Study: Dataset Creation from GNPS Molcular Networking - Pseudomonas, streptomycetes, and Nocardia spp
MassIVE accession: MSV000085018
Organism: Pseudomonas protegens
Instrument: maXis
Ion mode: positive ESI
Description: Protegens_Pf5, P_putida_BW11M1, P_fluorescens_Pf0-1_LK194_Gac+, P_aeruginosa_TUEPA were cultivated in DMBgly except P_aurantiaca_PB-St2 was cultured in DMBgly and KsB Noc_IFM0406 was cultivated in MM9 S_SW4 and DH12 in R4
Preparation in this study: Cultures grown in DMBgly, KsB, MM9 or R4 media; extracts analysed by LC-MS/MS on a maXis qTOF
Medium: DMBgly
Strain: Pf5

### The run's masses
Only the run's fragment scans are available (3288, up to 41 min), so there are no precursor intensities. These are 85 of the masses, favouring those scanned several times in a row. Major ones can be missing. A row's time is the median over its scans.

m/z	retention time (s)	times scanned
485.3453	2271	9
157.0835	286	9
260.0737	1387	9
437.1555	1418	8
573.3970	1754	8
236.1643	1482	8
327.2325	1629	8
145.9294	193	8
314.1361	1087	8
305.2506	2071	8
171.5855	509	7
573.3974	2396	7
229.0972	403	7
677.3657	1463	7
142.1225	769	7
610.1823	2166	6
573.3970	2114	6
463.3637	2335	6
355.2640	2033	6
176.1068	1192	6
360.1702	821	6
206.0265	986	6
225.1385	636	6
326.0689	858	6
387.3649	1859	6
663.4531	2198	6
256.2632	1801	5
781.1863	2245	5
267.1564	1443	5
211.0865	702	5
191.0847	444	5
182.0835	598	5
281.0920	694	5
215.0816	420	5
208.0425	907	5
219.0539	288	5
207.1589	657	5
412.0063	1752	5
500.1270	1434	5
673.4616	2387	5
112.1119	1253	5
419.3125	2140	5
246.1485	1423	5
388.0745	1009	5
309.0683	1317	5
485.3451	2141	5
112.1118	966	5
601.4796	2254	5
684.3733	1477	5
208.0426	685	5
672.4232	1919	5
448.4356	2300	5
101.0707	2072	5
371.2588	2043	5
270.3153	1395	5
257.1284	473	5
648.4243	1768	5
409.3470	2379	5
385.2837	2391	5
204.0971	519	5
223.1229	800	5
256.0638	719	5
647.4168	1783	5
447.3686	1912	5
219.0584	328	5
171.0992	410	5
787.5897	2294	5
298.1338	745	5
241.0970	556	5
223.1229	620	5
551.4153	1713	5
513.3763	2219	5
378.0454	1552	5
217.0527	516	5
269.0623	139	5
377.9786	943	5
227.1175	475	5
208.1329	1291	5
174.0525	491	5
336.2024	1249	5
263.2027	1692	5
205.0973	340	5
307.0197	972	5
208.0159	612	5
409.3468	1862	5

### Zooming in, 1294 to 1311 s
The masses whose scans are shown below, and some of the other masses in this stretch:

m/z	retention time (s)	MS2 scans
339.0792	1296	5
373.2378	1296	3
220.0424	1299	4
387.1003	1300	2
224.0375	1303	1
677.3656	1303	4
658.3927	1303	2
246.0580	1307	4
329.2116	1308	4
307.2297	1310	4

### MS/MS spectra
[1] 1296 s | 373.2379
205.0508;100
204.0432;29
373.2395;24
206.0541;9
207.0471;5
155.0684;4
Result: Tentative composition C18H38NaO4S+.
Ranked candidates for C18H38O4S [M+Na]+: 13% CCCCCCCCCCCCS(=O)CCOCCOCCO (in silico); 87% other

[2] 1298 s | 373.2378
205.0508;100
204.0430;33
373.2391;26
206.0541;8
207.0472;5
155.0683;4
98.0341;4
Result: Tentative composition C18H38NaO4S+.
Ranked candidates for C18H38O4S [M+Na]+: 13% CCCCCCCCCCCCS(=O)CCOCCOCCO (in silico); 87% other

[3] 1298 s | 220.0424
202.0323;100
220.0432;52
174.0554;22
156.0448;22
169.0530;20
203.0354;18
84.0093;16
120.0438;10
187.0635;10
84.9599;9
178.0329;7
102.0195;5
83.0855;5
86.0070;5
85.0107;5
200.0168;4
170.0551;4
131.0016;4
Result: Assigned product ions: 202.0323 C11H8NOS+, 174.0554 C10H8NO2+. Ion C11H10NO2S+, likely [M+H]+ of C11H9NO2S; structure open.
Ranked candidates for C11H9NO2S [M+H]+: 5% 1-(4-hydroxy-2-sulfanylidene-1H-quinolin-3-yl)ethanone, CC(=O)c1c(O)c2ccccc2[nH]c1=S; 5% O=c1c2c([nH]c3ccccc13)SCC2O (in silico); 90% other

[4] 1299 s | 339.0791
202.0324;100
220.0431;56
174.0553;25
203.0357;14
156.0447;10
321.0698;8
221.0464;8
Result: Fragment formulas: 321.0698 C18H13N2O2S+, 220.0431 C11H10NO2S+, 202.0324 C11H8NOS+, 174.0553 C10H8NO2+, 156.0447 C10H6NO+. Composition C18H15N2O3S+; not identified further. Likely class: Benzene and substituted derivatives.

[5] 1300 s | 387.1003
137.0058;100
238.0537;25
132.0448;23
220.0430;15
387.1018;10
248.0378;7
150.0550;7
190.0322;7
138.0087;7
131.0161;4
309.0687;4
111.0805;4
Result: Fragments: 238.0537 C11H12NO3S+, 220.0430 C11H10NO2S+, 137.0058 C7H5OS+, 132.0448 C8H6NO+. Ion C19H19N2O5S+, likely [M+H]+ of C19H18N2O5S; structure open.

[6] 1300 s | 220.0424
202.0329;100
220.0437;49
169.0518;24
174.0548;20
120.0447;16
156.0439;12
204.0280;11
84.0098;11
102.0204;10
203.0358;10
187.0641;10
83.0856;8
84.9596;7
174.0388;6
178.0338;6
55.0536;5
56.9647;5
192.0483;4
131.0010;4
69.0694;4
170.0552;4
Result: Assigned product ions: 202.0329 C11H8NOS+, 192.0483 C10H10NOS+, 174.0548 C10H8NO2+, 156.0439 C10H6NO+, 120.0447 C7H6NO+. Ion C11H10NO2S+, likely [M+H]+ of C11H9NO2S; structure open.
Ranked candidates for C11H9NO2S [M+H]+: 5% 1-(4-hydroxy-2-sulfanylidene-1H-quinolin-3-yl)ethanone, CC(=O)c1c(O)c2ccccc2[nH]c1=S; 5% O=c1c2c([nH]c3ccccc13)SCC2O (in silico); 90% other

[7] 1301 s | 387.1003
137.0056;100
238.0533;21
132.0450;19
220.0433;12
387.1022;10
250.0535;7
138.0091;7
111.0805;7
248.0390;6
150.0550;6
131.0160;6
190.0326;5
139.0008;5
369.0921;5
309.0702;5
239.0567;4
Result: Fragment formulas: 238.0533 C11H12NO3S+, 137.0056 C7H5OS+, 132.0450 C8H6NO+. Ion C19H19N2O5S+, likely [M+H]+ of C19H18N2O5S; structure open.

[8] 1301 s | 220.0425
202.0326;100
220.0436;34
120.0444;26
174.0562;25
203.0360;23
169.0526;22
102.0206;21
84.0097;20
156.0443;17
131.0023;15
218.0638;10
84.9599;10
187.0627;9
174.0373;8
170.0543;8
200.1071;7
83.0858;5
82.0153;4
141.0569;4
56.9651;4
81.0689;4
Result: Fragments: 202.0326 C11H8NOS+, 120.0444 C7H6NO+. Ion C11H10NO2S+, likely [M+H]+ of C11H9NO2S; structure open.
Ranked candidates for C11H9NO2S [M+H]+: 5% 1-(4-hydroxy-2-sulfanylidene-1H-quinolin-3-yl)ethanone, CC(=O)c1c(O)c2ccccc2[nH]c1=S; 5% O=c1c2c([nH]c3ccccc13)SCC2O (in silico); 90% other

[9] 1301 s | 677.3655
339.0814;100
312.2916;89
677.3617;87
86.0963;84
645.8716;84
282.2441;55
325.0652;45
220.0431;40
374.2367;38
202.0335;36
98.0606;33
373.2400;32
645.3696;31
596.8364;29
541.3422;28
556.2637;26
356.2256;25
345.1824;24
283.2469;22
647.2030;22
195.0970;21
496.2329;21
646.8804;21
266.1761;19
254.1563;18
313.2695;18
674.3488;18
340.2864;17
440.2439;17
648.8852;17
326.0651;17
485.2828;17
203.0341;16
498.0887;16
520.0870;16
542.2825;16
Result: Low-mass fragments fit 98.0606 C5H8NO+, 86.0963 C5H12N+. Possible markers: 86.0963 (leucine or isoleucine immonium). No confident formula. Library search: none.

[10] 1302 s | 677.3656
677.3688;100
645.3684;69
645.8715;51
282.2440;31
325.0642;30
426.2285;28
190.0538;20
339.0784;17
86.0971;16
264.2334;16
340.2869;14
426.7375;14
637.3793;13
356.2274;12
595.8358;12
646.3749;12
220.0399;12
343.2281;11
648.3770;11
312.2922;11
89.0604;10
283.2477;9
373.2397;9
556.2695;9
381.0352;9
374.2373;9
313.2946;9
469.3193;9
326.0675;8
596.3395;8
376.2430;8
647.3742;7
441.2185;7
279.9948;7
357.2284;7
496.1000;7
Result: Low-mass fragments fit 89.0604 C4H9O2+, 86.0971 C5H12N+. Possible markers: 86.0971 (leucine or isoleucine immonium). No confident formula. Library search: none.

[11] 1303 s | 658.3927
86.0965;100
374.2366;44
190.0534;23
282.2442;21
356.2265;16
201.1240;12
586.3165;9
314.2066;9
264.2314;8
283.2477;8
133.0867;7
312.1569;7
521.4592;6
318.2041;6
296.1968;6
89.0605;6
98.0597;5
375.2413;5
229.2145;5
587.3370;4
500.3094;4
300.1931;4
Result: Low-mass fragments fit 133.0867 C6H13O3+, 89.0605 C4H9O2+, 86.0965 C5H12N+. Possible markers: 86.0965 (leucine or isoleucine immonium). No confident formula. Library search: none.

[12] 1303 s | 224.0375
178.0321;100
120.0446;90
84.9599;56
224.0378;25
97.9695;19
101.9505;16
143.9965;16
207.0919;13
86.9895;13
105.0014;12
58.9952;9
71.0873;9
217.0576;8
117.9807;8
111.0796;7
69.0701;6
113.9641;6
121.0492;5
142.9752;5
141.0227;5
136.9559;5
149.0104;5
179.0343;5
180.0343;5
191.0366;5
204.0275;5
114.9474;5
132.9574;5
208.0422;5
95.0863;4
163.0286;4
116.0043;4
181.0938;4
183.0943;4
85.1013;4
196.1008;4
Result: Precursor loses CH2O2 to 178.0321. Tentative composition C10H10NO3S+. The call may need more than this one scan.
Ranked candidates for C10H9NO3S [M+H]+: 44% Dihydroaeruginoic acid, O=C(O)C1CSC(c2ccccc2O)=N1; 3% O=C(O)C1CSC(c2ccc(O)cc2)=N1; 53% other

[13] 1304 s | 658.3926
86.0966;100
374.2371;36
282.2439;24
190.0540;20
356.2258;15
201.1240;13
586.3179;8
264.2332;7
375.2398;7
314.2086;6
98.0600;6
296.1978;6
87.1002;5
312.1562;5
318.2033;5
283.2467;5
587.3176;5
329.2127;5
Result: Low-mass fragments fit 98.0600 C5H8NO+, 86.0966 C5H12N+. Possible markers: 86.0966 (leucine or isoleucine immonium). No confident formula. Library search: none.

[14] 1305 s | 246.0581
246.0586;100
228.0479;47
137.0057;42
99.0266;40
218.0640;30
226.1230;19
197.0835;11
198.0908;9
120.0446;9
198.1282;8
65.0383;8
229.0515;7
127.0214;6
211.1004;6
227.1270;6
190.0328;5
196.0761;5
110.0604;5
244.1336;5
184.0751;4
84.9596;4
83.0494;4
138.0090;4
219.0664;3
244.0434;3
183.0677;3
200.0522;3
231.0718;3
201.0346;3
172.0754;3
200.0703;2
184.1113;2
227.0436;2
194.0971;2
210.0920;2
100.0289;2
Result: Peaks explained: 228.0479 C13H10NOS+, 218.0640 C12H12NOS+, 198.0908 C13H12NO+, 137.0057 C7H5OS+, 120.0446 C7H6NO+, 99.0266 C5H7S+. Ion C13H12NO2S+, likely [M+H]+ of C13H11NO2S; structure open.

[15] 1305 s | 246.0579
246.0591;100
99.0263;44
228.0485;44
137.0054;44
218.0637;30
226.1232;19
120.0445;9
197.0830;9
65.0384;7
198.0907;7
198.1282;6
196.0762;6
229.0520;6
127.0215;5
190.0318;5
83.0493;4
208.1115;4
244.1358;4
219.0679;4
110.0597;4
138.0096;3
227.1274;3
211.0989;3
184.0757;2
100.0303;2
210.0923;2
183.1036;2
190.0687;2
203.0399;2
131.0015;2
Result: Ion C13H12NO2S+, likely [M+H]+ of C13H11NO2S; structure open.

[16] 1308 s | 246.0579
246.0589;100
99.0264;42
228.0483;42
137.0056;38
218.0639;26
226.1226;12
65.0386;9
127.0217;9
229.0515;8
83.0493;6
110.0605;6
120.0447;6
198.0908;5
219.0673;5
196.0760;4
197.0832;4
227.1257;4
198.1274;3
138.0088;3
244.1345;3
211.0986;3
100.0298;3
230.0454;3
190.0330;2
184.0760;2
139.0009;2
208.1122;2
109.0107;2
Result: Peaks explained: 228.0483 C13H10NOS+, 218.0639 C12H12NOS+, 137.0056 C7H5OS+, 99.0264 C5H7S+. Composition C13H12NO2S+; not identified further.

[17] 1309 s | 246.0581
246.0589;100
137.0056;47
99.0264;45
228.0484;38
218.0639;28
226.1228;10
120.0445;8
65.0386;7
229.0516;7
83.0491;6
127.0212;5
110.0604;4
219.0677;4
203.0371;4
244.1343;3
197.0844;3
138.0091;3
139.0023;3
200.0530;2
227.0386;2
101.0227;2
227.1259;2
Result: Assigned ions: 228.0484 C13H10NOS+, 218.0639 C12H12NOS+, 137.0056 C7H5OS+, 99.0264 C5H7S+. Ion C13H12NO2S+, likely [M+H]+ of C13H11NO2S; structure open.

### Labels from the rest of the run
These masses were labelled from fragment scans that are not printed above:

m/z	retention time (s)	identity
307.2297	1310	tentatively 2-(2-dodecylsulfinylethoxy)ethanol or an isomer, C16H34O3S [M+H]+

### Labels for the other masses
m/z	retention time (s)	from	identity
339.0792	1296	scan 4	C18H15N2O3S+
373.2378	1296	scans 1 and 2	tentatively C18H38NaO4S+
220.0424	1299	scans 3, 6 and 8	probably C11H9NO2S [M+H]+
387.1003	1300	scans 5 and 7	probably C19H18N2O5S [M+H]+
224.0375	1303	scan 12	tentatively C10H10NO3S+
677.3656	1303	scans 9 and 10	unlabelled
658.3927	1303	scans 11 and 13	unlabelled
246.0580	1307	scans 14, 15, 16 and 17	probably C13H11NO2S [M+H]+
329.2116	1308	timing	probably [M+Na]+ of the molecule that gives 307.2297 (tentatively 2-(2-dodecylsulfinylethoxy)ethanol or an isomer)

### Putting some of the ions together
- At 1310 s, 2 masses probably come from one molecule, tentatively 2-(2-dodecylsulfinylethoxy)ethanol or an isomer (C16H34O3S): 307.2297 [M+H]+ and 329.2116 [M+Na]+.